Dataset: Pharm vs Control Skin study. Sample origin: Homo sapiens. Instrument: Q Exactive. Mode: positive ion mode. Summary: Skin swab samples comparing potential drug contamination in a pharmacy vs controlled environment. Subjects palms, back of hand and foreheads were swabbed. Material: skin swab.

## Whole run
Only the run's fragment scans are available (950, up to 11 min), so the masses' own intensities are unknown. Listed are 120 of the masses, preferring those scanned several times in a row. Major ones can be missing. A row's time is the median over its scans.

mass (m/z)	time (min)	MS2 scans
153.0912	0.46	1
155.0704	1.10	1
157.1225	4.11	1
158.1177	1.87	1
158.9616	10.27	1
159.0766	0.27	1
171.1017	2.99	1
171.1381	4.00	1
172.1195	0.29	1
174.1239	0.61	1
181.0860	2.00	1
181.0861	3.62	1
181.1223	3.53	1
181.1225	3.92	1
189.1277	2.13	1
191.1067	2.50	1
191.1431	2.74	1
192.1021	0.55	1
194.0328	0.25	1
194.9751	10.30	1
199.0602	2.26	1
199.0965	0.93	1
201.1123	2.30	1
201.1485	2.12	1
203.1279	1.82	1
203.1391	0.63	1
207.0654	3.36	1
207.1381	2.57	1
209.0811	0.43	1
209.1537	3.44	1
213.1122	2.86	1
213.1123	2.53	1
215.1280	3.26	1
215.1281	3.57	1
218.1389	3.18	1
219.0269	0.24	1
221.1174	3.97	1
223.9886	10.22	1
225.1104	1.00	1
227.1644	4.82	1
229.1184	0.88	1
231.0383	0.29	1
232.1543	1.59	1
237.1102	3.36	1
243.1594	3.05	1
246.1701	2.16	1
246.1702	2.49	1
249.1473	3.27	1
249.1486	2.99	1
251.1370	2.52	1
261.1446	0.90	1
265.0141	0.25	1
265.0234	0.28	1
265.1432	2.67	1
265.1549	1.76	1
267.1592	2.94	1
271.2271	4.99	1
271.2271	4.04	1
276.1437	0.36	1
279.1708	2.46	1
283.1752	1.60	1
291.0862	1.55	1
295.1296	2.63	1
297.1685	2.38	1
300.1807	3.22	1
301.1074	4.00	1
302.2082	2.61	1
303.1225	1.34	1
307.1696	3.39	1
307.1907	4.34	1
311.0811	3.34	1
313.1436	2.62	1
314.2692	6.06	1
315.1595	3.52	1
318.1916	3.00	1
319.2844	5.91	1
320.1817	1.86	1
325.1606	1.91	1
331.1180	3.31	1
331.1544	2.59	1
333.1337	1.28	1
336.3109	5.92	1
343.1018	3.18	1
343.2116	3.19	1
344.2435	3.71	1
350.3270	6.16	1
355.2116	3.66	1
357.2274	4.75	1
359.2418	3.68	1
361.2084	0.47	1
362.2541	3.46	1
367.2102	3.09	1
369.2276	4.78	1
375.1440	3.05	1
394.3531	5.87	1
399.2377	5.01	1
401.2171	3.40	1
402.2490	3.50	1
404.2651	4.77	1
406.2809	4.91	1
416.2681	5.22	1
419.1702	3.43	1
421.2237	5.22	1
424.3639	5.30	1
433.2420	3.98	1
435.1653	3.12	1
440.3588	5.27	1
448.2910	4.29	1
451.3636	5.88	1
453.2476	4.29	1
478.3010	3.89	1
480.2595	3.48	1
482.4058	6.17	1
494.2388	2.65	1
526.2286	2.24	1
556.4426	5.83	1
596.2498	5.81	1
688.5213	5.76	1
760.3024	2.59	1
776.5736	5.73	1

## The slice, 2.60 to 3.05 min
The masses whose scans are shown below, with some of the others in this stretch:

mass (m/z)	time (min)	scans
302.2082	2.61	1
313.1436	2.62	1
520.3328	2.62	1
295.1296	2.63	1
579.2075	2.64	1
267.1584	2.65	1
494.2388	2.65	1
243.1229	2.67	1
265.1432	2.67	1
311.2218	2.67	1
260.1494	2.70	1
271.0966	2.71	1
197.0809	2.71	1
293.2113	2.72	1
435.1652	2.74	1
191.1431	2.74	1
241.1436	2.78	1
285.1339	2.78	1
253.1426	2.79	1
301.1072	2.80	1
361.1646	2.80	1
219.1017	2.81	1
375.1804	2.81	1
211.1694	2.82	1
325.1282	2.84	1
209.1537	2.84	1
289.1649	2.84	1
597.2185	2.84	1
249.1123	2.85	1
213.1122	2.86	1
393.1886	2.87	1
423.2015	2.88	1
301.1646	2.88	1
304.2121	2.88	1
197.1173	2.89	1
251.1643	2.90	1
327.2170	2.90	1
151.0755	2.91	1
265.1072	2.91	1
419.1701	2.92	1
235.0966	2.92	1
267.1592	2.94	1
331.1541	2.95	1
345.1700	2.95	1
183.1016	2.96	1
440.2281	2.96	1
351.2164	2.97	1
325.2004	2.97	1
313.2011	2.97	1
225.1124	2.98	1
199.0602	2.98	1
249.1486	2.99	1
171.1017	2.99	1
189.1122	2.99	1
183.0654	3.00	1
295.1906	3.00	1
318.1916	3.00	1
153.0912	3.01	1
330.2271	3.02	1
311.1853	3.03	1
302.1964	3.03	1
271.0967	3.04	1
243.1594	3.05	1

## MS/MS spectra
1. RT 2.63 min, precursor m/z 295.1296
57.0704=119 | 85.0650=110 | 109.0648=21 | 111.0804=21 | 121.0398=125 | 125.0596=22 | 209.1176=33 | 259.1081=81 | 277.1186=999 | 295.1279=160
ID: The ion is C14H19N2O5+. A better scan would help confirm this. Estimated probability 0.93.
Peaks:
57.0704 C4H9+
85.0650 C5H9O+
121.0398 C6H5N2O+ loss of C8H14O4
259.1081 C14H15N2O3+ loss of 2 H2O
277.1186 C14H17N2O4+ loss of H2O
295.1279 C14H19N2O5+ (precursor)

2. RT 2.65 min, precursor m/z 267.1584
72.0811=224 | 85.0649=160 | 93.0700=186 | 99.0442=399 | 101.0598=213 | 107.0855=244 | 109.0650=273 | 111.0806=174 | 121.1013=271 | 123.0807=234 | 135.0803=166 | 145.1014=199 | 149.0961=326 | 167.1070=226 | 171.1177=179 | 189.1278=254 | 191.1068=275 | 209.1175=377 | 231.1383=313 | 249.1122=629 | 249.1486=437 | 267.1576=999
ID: Precursor loses H2O to 249.1486, 2 H2O to 231.1383, C6H10O4 to 121.1013. By mass alone: 167.1070 C10H15O2+, 149.0961 C10H13O+, 145.1014 C11H13+, 135.0803 C9H11O+, 121.1013 C9H13+, 111.0806 C7H11O+, 109.0650 C7H9O+, 107.0855 C8H11+, 101.0598 C5H9O2+, 99.0442 C5H7O2+, 93.0700 C7H9+, 85.0649 C5H9O+, 72.0811 C4H10N+. No formula scored well. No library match.

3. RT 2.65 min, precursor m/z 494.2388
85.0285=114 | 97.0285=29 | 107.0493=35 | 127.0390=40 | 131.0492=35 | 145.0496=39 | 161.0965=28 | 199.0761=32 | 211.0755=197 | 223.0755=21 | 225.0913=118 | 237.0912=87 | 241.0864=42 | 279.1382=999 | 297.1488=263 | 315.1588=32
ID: Ion C25H36NO9+, likely [M+NH4]+ of C25H32O9; structure open. Much of the strong signal is not assigned to this ion.

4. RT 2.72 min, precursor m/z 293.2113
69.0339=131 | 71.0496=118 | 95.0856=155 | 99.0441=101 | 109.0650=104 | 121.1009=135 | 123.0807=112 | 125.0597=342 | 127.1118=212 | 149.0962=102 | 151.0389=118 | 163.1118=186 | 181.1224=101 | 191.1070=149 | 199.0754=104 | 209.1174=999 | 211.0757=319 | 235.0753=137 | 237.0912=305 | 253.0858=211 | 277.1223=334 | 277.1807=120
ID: The ion is C18H29O3+. A better scan would help confirm this. Estimated probability 0.98.
Peaks:
69.0339 C4H5O+
71.0496 C4H7O+
95.0856 C7H11+ loss of C11H18O3
99.0441 C5H7O2+ loss of C13H22O
109.0650 C7H9O+ loss of C11H20O2
121.1009 C9H13+ loss of C9H16O3
125.0597 C7H9O2+ loss of C11H20O
127.1118 C8H15O+ loss of C10H14O2
149.0962 C10H13O+ loss of C8H16O2
151.0389 C8H7O3+ loss of C10H22
163.1118 C11H15O+ loss of C7H14O2
181.1224 C11H17O2+ loss of C7H12O
191.1070 C12H15O2+ loss of C6H14O
209.1174 C12H17O3+ loss of C6H12
277.1807 C17H25O3+ loss of CH4

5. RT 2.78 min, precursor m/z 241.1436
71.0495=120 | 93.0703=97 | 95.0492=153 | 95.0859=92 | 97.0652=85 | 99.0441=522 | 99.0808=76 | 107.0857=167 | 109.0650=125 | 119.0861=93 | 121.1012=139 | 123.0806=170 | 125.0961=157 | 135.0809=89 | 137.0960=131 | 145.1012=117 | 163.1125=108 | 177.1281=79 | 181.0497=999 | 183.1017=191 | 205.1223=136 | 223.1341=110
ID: Ion C13H21O4+, likely [M+H]+ of C13H20O4; structure open. Estimated probability 0.80.
Peaks:
71.0495 C4H7O+ loss of C9H14O3
93.0703 C7H9+ loss of C6H12O4
95.0492 C6H7O+ loss of C7H14O3
95.0859 C7H11+ loss of C6H10O4
97.0652 C6H9O+ loss of C7H12O3
99.0441 C5H7O2+ loss of C8H14O2
99.0808 C6H11O+ loss of C7H10O3
107.0857 C8H11+ loss of C5H10O4
109.0650 C7H9O+ loss of C6H12O3
119.0861 C9H11+ loss of C4H10O4
121.1012 C9H13+ loss of C4H8O4
125.0961 C8H13O+ loss of C5H8O3
135.0809 C9H11O+ loss of C4H10O3
137.0960 C9H13O+ loss of C4H8O3
145.1012 C11H13+
163.1125 C11H15O+ loss of C2H6O3
177.1281 C12H17O+ loss of CH2O2 + H2O
183.1017 C10H15O3+ loss of C3H6O
205.1223 C13H17O2+ loss of 2 H2O
223.1341 C13H19O3+ loss of H2O

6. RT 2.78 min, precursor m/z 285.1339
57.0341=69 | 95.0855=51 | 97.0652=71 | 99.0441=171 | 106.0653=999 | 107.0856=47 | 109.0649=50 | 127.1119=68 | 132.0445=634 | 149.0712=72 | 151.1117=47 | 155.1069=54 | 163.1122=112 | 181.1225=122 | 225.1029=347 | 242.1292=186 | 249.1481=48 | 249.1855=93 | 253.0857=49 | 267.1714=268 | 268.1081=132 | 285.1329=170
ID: Best ion formula, uncertain: C15H17N4O2+. Estimated probability 0.68.
Structure candidates for C15H16N4O2 [M+H]+, most likely first:
NC(=O)Nc1ccc(Cc2ccc(NC(N)=O)cc2)cc1 0.33
not listed 0.67
Peaks:
57.0341 C3H5O+
95.0855 C7H11+ loss of C8H6N4O2
97.0652 C6H9O+ loss of C9H8N4O
99.0441 C5H7O2+ loss of C10H10N4
106.0653 C7H8N+ loss of C8H9N3O2
107.0856 C8H11+ loss of C7H6N4O2
109.0649 C7H9O+ loss of C8H8N4O
132.0445 C8H6NO+ loss of C7H11N3O
149.0712 C8H9N2O+ loss of C7H8N2O
163.1122 C11H15O+ loss of C4H2N4O
225.1029 C14H13N2O+ loss of CH4N2O
242.1292 C14H16N3O+ loss of HNCO
268.1081 C15H14N3O2+ loss of NH3
285.1329 C15H17N4O2+ (precursor)

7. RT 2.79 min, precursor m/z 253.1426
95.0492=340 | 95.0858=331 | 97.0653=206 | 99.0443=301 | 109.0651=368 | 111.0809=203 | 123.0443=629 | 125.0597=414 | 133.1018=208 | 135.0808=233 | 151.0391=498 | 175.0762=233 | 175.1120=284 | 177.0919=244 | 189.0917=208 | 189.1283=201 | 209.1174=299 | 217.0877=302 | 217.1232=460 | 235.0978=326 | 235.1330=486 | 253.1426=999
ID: Precursor loses H2O to 235.1330. By mass alone: 135.0808 C9H11O+, 125.0597 C7H9O2+, 123.0443 C7H7O2+, 111.0809 C7H11O+, 109.0651 C7H9O+, 99.0443 C5H7O2+, 97.0653 C6H9O+, 95.0858 C7H11+, 95.0492 C6H7O+. No formula scored well. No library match.

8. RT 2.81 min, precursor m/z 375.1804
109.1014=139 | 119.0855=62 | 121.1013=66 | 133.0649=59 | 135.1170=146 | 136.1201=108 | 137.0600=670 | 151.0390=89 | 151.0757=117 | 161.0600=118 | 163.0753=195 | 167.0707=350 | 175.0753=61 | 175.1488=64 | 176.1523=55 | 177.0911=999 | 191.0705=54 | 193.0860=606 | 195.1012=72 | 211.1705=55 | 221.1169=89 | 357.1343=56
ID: Ion C21H27O6+, likely [M+H]+ of C21H26O6; structure open. Estimated probability 0.73.
Structure candidates for C21H26O6 [M+H]+, most likely first:
Hexahydrocurcumin, COc1cc(CCC(=O)CC(O)CCc2ccc(O)c(OC)c2)ccc1O 0.15
C=CCc1cc(OC)c(OC(C)C(O)c2ccc(O)c(OC)c2)c(OC)c1 0.08
not listed 0.77
Peaks:
109.1014 C8H13+
119.0855 C9H11+
121.1013 C9H13+
133.0649 C9H9O+
135.1170 C10H15+
137.0600 C8H9O2+
151.0390 C8H7O3+
151.0757 C9H11O2+
161.0600 C10H9O2+
163.0753 C10H11O2+
167.0707 C9H11O3+
175.0753 C11H11O2+
175.1488 C13H19+
177.0911 C11H13O2+ loss of C10H14O4
191.0705 C11H11O3+ loss of C10H16O3
193.0860 C11H13O3+ loss of C10H14O3
195.1012 C11H15O3+ loss of C10H12O3
211.1705 C13H23O2+ loss of C8H4O4
221.1169 C13H17O3+ loss of C8H10O3

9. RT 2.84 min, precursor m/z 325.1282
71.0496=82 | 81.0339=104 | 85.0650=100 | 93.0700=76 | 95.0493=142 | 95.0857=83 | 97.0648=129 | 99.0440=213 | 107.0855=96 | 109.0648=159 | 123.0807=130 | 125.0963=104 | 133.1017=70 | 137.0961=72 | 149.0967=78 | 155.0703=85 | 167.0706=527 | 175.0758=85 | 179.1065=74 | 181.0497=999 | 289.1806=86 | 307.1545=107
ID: Best ion formula, uncertain: C16H21O7+. Estimated probability 0.77.
Peaks:
71.0496 C4H7O+
81.0339 C5H5O+
85.0650 C5H9O+
93.0700 C7H9+
95.0493 C6H7O+
95.0857 C7H11+
97.0648 C6H9O+
99.0440 C5H7O2+
107.0855 C8H11+
109.0648 C7H9O+
125.0963 C8H13O+
133.1017 C10H13+ loss of C6H8O7
137.0961 C9H13O+ loss of C7H8O6
149.0967 C10H13O+ loss of C6H8O6
155.0703 C8H11O3+ loss of C8H10O4
167.0706 C9H11O3+ loss of C7H10O4
175.0758 C11H11O2+ loss of C5H10O5
179.1065 C11H15O2+ loss of C5H6O5
181.0497 C9H9O4+ loss of C7H12O3

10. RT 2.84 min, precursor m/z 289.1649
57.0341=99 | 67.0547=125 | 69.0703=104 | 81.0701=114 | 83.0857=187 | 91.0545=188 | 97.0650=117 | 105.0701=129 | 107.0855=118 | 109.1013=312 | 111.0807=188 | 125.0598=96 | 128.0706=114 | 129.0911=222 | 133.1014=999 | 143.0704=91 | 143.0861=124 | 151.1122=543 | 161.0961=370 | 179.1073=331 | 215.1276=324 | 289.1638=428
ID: A weak lead: MG 11:2;O2, C14H24O6, [M+H]+. Estimated probability 0.54.
Peaks:
57.0341 C3H5O+
67.0547 C5H7+
69.0703 C5H9+
81.0701 C6H9+
83.0857 C6H11+
91.0545 C7H7+
97.0650 C6H9O+ loss of C8H16O5
105.0701 C8H9+
107.0855 C8H11+ loss of C6H14O6
109.1013 C8H13+ loss of C6H12O6
111.0807 C7H11O+ loss of C7H14O5
125.0598 C7H9O2+ loss of C7H16O4
129.0911 C7H13O2+ loss of C7H12O4
133.1014 C10H13+
143.0704 C7H11O3+ loss of C7H14O3
143.0861 C11H11+
151.1122 C10H15O+ loss of C4H10O5
161.0961 C11H13O+
179.1073 C11H15O2+
215.1276 C11H19O4+ loss of C3H6O2
289.1638 C14H25O6+ (precursor)

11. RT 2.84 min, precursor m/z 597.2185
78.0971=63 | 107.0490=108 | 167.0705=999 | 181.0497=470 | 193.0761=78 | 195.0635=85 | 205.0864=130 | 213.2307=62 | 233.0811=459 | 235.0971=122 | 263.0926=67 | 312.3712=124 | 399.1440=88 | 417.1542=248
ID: [M+H]+ of C28H36O14; a weak lead is COc1cc(C(=O)C2COC(c3cc(OC)c(OC4OC(CO)C(O)C(O)C4O)c(OC)c3)C2CO)cc(OC)c1O or something close to it. Estimated probability 0.51. Likely class: Lignan glycosides.
Peaks:
107.0490 C7H7O+
167.0705 C9H11O3+
181.0497 C9H9O4+
205.0864 C12H13O3+
233.0811 C13H13O4+
235.0971 C13H15O4+
263.0926 C14H15O5+
399.1440 C22H23O7+ loss of C6H14O7
417.1542 C22H25O8+ loss of C6H12O6

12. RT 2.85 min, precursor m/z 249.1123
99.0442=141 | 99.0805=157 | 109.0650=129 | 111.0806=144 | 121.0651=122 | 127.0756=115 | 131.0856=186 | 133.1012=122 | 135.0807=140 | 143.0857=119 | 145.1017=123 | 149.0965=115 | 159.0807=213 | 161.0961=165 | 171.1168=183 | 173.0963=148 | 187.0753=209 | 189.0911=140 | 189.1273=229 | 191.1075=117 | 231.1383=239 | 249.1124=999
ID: The ion is C14H17O4+. Estimated probability 1.00.
Peaks:
99.0442 C5H7O2+ loss of C9H10O2
99.0805 C6H11O+ loss of C8H6O3
109.0650 C7H9O+ loss of C7H8O3
111.0806 C7H11O+ loss of C7H6O3
121.0651 C8H9O+ loss of C6H8O3
127.0756 C7H11O2+ loss of C7H6O2
131.0856 C10H11+ loss of C4H6O4
133.1012 C10H13+ loss of C4H4O4
135.0807 C9H11O+ loss of C5H6O3
143.0857 C11H11+ loss of C3H6O4
145.1017 C11H13+ loss of C3H4O4
149.0965 C10H13O+ loss of C4H4O3
159.0807 C11H11O+ loss of C3H6O3
161.0961 C11H13O+ loss of C3H4O3
171.1168 C13H15+ loss of CH2O4
173.0963 C12H13O+ loss of C2H4O3
187.0753 C12H11O2+ loss of C2H6O2
189.0911 C12H13O2+ loss of C2H4O2
191.1075 C12H15O2+ loss of C2H2O2
249.1124 C14H17O4+ (precursor)

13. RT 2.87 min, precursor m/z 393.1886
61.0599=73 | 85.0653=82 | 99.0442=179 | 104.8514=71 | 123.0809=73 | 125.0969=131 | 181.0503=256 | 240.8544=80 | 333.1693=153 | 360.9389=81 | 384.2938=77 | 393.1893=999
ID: Best ion formula, uncertain: C19H30NaO7+. Estimated probability 0.51.
Peaks:
85.0653 C5H9O+
99.0442 C5H7O2+
125.0969 C8H13O+
181.0503 C9H9O4+
333.1693 C19H25O5+
393.1893 C19H30NaO7+ (precursor)

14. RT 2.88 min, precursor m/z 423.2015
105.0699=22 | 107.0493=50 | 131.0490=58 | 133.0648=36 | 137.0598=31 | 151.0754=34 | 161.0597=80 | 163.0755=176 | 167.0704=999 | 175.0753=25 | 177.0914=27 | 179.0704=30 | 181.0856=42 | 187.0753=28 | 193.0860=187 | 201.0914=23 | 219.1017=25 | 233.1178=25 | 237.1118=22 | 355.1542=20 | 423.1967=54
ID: Tentatively 5,5'-Dimethoxysecoisolariciresinol, COc1cc(CC(CO)C(CO)Cc2cc(OC)c(O)c(OC)c2)cc(OC)c1O (C22H30O8, [M+H]+). Estimated probability 0.56.
Structure candidates for C22H30O8 [M+H]+, most likely first:
5,5'-Dimethoxysecoisolariciresinol, COc1cc(CC(CO)C(CO)Cc2cc(OC)c(O)c(OC)c2)cc(OC)c1O 0.56
COc1cc(CC(O)C(O)CC(O)CCc2cc(OC)c(O)c(OC)c2)ccc1O 0.04
not listed 0.40
Peaks:
107.0493 C7H7O+
131.0490 C9H7O+
161.0597 C10H9O2+
163.0755 C10H11O2+
167.0704 C9H11O3+
181.0856 C10H13O3+
193.0860 C11H13O3+

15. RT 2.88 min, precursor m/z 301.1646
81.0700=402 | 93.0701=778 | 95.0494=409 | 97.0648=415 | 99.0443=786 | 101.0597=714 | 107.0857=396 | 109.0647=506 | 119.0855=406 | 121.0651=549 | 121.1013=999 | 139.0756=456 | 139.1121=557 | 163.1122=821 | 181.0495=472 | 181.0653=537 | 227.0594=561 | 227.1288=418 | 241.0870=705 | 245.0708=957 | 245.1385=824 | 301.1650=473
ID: Best ion formula, uncertain: C15H25O6+. A better scan would help confirm this. Estimated probability 0.73.
Peaks:
81.0700 C6H9+
93.0701 C7H9+
95.0494 C6H7O+
97.0648 C6H9O+
99.0443 C5H7O2+
101.0597 C5H9O2+
107.0857 C8H11+ loss of C7H14O6
109.0647 C7H9O+ loss of C8H16O5
119.0855 C9H11+ loss of C6H14O6
121.0651 C8H9O+ loss of C7H16O5
121.1013 C9H13+ loss of C6H12O6
139.0756 C8H11O2+ loss of C7H14O4
139.1121 C9H15O+ loss of C6H10O5
163.1122 C11H15O+ loss of C4H10O5
227.1288 C12H19O4+ loss of C3H6O2
245.1385 C12H21O5+ loss of C3H4O
301.1650 C15H25O6+ (precursor)

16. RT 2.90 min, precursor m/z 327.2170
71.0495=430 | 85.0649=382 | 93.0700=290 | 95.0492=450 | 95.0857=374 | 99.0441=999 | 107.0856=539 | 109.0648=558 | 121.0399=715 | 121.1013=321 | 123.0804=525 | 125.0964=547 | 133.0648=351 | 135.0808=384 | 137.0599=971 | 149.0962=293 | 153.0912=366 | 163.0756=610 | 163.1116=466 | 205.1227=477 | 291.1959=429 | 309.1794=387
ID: Ion C18H31O5+, likely [M+H]+ of C18H30O5; structure open. Estimated probability 0.85.
Peaks:
71.0495 C4H7O+
85.0649 C5H9O+
93.0700 C7H9+
95.0492 C6H7O+
95.0857 C7H11+
99.0441 C5H7O2+
107.0856 C8H11+
109.0648 C7H9O+
121.1013 C9H13+
125.0964 C8H13O+
133.0648 C9H9O+
135.0808 C9H11O+ loss of C9H20O4
137.0599 C8H9O2+ loss of C10H22O3
149.0962 C10H13O+ loss of C8H18O4
153.0912 C9H13O2+ loss of C9H18O3
163.0756 C10H11O2+
163.1116 C11H15O+ loss of C7H16O4
291.1959 C18H27O3+ loss of 2 H2O

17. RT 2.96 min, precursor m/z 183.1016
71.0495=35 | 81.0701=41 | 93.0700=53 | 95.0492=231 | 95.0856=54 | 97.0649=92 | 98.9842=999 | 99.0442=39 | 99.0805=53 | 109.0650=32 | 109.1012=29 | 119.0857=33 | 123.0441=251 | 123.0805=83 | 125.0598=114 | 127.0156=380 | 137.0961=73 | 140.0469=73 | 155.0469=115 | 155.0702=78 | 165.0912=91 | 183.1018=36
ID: The ion is C10H15O3+. Much of the strong signal is not assigned to this ion.

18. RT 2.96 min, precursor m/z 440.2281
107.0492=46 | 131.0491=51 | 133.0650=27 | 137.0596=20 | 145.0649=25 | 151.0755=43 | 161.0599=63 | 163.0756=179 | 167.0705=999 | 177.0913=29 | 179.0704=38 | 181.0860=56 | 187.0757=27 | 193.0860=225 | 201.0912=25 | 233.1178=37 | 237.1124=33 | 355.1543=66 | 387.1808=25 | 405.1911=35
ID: Tentatively 5,5'-Dimethoxysecoisolariciresinol, COc1cc(CC(CO)C(CO)Cc2cc(OC)c(O)c(OC)c2)cc(OC)c1O (C22H30O8, [M+NH4]+). Estimated probability 0.54.
Structure candidates for C22H30O8 [M+NH4]+, most likely first:
5,5'-Dimethoxysecoisolariciresinol, COc1cc(CC(CO)C(CO)Cc2cc(OC)c(O)c(OC)c2)cc(OC)c1O 0.54
not listed 0.46
Peaks:
107.0492 C7H7O+
131.0491 C9H7O+
151.0755 C9H11O2+
161.0599 C10H9O2+
163.0756 C10H11O2+
167.0705 C9H11O3+
181.0860 C10H13O3+
193.0860 C11H13O3+
355.1543 C21H23O5+

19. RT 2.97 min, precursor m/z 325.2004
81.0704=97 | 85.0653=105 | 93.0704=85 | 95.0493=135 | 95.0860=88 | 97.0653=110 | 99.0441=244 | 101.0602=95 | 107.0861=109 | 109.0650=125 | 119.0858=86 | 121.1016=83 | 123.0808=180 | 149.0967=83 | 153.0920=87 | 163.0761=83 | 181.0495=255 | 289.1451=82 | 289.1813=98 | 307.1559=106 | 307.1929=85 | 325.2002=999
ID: Ion C18H29O5+, likely [M+H]+ of C18H28O5; structure open. A better scan would help confirm this. Estimated probability 0.78.
Peaks:
81.0704 C6H9+
85.0653 C5H9O+
93.0704 C7H9+
95.0493 C6H7O+
95.0860 C7H11+
97.0653 C6H9O+
99.0441 C5H7O2+
101.0602 C5H9O2+
107.0861 C8H11+
109.0650 C7H9O+
119.0858 C9H11+
121.1016 C9H13+
149.0967 C10H13O+ loss of C8H16O4
153.0920 C9H13O2+ loss of C9H16O3
163.0761 C10H11O2+ loss of C8H18O3
181.0495 C9H9O4+ loss of C9H20O
325.2002 C18H29O5+ (precursor)

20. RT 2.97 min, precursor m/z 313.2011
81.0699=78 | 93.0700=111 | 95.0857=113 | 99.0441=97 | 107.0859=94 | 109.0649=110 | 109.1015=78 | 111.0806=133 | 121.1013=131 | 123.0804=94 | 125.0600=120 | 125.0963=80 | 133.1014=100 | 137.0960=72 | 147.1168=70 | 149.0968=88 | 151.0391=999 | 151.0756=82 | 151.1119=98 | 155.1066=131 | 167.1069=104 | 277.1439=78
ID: Best ion formula, uncertain: C17H29O5+. Estimated probability 0.56.
Peaks:
81.0699 C6H9+
93.0700 C7H9+
95.0857 C7H11+
99.0441 C5H7O2+
107.0859 C8H11+
109.0649 C7H9O+
109.1015 C8H13+
111.0806 C7H11O+
121.1013 C9H13+ loss of C8H16O5
125.0600 C7H9O2+ loss of C10H20O3
125.0963 C8H13O+ loss of C9H16O4
133.1014 C10H13+ loss of C7H16O5
137.0960 C9H13O+ loss of C8H16O4
147.1168 C11H15+ loss of C6H14O5
149.0968 C10H13O+ loss of C7H16O4
151.0391 C8H7O3+
151.0756 C9H11O2+ loss of C8H18O3
151.1119 C10H15O+ loss of C7H14O4
155.1066 C9H15O2+ loss of C8H14O3
167.1069 C10H15O2+ loss of C7H14O3

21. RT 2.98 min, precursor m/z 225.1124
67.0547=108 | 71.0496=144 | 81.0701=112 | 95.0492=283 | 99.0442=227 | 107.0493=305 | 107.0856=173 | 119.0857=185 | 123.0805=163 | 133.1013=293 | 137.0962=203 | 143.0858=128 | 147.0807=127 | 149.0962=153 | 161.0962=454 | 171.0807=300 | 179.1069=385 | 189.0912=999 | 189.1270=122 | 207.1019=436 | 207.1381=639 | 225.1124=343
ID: Ion C12H17O4+, likely [M+H]+ of C12H16O4; structure open. Estimated probability 0.82.
Peaks:
67.0547 C5H7+ loss of C7H10O4
71.0496 C4H7O+ loss of C8H10O3
81.0701 C6H9+ loss of C6H8O4
95.0492 C6H7O+ loss of C6H10O3
99.0442 C5H7O2+ loss of C7H10O2
107.0493 C7H7O+ loss of C5H10O3
107.0856 C8H11+ loss of C4H6O4
119.0857 C9H11+ loss of C3H6O4
133.1013 C10H13+ loss of C2H4O4
137.0962 C9H13O+ loss of C3H4O3
143.0858 C11H11+
147.0807 C10H11O+ loss of C2H6O3
149.0962 C10H13O+ loss of C2H4O3
161.0962 C11H13O+ loss of CH2O2 + H2O
171.0807 C12H11O+ loss of 3 H2O
179.1069 C11H15O2+ loss of CH2O2
189.0912 C12H13O2+ loss of 2 H2O
207.1019 C12H15O3+ loss of H2O
225.1124 C12H17O4+ (precursor)

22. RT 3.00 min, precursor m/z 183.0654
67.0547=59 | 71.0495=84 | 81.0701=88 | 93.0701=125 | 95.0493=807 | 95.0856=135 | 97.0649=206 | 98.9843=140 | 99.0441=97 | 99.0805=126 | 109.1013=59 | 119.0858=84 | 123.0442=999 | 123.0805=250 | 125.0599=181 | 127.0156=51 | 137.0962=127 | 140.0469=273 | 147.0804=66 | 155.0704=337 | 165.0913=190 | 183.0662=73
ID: [M+H]+ of C9H10O4, probably Syringaldehyde, COc1cc(C=O)cc(OC)c1O. Estimated probability 0.73.
Structure candidates for C9H10O4 [M+H]+, most likely first:
Syringaldehyde, COc1cc(C=O)cc(OC)c1O 0.73
not listed 0.27
Peaks:
67.0547 C5H7+ loss of C4H4O4
71.0495 C4H7O+ loss of C5H4O3
81.0701 C6H9+ loss of C3H2O4
93.0701 C7H9+ loss of C2H2O4
95.0493 C6H7O+ loss of C3H4O3
95.0856 C7H11+ loss of C2O4
97.0649 C6H9O+ loss of C3H2O3
99.0441 C5H7O2+ loss of C4H4O2
99.0805 C6H11O+ loss of C3O3
123.0442 C7H7O2+ loss of C2H4O2
125.0599 C7H9O2+ loss of C2H2O2
140.0469 C7H8O3+•
155.0704 C8H11O3+ loss of CO
183.0662 C9H11O4+ (precursor)

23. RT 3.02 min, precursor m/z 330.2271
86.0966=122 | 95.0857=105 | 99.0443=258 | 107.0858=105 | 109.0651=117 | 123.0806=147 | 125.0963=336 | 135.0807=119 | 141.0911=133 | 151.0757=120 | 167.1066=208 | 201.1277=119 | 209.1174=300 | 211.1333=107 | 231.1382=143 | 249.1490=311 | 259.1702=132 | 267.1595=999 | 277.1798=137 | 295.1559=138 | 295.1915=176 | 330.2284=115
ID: Ion C17H32NO5+, likely [M+NH4]+ of C17H28O5; structure open. Estimated probability 0.89.
Peaks:
95.0857 C7H11+
99.0443 C5H7O2+
107.0858 C8H11+
109.0651 C7H9O+
125.0963 C8H13O+
135.0807 C9H11O+
141.0911 C8H13O2+ loss of C9H19NO3
151.0757 C9H11O2+
167.1066 C10H15O2+ loss of C7H17NO3
201.1277 C14H17O+
211.1333 C12H19O3+ loss of C5H13NO2
231.1382 C15H19O2+
249.1490 C15H21O3+
259.1702 C17H23O2+
267.1595 C15H23O4+
277.1798 C17H25O3+ loss of 2 H2O + NH3
295.1915 C17H27O4+ loss of H2O + NH3
330.2284 C17H32NO5+ (precursor)

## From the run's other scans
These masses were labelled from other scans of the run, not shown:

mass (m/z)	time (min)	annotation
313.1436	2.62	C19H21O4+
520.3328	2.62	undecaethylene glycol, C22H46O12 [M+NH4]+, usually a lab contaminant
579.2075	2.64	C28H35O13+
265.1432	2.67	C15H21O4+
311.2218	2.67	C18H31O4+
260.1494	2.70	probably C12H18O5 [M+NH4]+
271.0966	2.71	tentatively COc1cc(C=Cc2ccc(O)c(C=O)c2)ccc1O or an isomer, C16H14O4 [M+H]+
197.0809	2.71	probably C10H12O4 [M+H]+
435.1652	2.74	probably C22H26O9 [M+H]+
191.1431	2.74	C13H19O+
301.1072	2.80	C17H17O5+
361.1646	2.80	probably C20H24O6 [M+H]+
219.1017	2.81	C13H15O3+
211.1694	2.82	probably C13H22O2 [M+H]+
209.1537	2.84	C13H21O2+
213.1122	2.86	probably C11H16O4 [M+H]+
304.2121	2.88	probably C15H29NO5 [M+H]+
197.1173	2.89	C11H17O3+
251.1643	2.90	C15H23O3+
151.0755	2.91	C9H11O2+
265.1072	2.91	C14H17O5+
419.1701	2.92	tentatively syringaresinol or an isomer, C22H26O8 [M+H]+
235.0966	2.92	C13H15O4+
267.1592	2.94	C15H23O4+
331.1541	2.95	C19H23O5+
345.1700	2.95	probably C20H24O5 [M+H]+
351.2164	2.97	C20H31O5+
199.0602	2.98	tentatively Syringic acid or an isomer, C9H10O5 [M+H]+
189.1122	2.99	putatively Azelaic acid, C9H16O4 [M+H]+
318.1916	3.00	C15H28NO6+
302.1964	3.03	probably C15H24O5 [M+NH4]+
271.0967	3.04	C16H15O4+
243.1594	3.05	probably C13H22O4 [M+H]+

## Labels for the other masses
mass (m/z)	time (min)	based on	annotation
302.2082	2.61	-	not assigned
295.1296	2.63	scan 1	probably C14H19N2O5+
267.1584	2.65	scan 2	not assigned
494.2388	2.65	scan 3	probably C25H32O9 [M+NH4]+ (the spectrum may be mixed)
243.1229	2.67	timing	probably [M+H]+ of the molecule that gives 260.1494 (C12H18O5)
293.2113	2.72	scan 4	probably C18H29O3+
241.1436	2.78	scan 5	probably C13H20O4 [M+H]+
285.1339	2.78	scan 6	tentatively C15H17N4O2+
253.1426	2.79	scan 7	not assigned
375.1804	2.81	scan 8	probably C21H26O6 [M+H]+
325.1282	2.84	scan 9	tentatively C16H21O7+
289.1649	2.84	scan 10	tentatively MG 11:2;O2, C14H24O6 [M+H]+
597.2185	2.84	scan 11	tentatively COc1cc(C(=O)C2COC(c3cc(OC)c(OC4OC(CO)C(O)C(O)C4O)c(OC)c3)C2CO)cc(OC)c1O or an isomer, C28H36O14 [M+H]+
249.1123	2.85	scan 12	C14H17O4+
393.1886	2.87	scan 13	tentatively C19H30NaO7+
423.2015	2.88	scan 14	tentatively 5,5'-Dimethoxysecoisolariciresinol, C22H30O8 [M+H]+
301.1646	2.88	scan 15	tentatively C15H25O6+
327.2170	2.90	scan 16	probably C18H30O5 [M+H]+
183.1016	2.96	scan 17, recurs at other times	probably C10H15O3+ (the spectrum may be mixed) (perhaps background, or a peak's tail)
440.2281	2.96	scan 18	tentatively 5,5'-Dimethoxysecoisolariciresinol, C22H30O8 [M+NH4]+
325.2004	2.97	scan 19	probably C18H28O5 [M+H]+
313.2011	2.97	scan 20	tentatively C17H29O5+
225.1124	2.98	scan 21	probably C12H16O4 [M+H]+
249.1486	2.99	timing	probably [M+H-2H2O]+ of the molecule that gives 302.1964 (C15H24O5)
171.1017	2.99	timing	probably [M+H-H2O]+ of the molecule that gives 189.1122 (putatively Azelaic acid)
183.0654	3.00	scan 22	likely Syringaldehyde, C9H10O4 [M+H]+
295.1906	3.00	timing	probably [M+H-H2O]+ of the molecule that gives 330.2271 (C17H28O5)
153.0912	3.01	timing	probably [M+H-2H2O]+ of the molecule that gives 189.1122 (putatively Azelaic acid)
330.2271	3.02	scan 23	probably C17H28O5 [M+NH4]+
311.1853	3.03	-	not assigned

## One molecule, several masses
- At 2.70 min, 2 masses probably come from one molecule, C12H18O5: 260.1494 [M+NH4]+ and 243.1229 [M+H]+.
- At 2.99 min, 3 masses probably come from one molecule, putatively Azelaic acid (C9H16O4): 189.1122 [M+H]+, 171.1017 [M+H-H2O]+ and 153.0912 [M+H-2H2O]+.
- At 3.02 min, 2 masses probably come from one molecule, C17H28O5: 330.2271 [M+NH4]+ and 295.1906 [M+H-H2O]+.
- At 3.03 min, 2 masses probably come from one molecule, C15H24O5: 302.1964 [M+NH4]+ and 249.1486 [M+H-2H2O]+.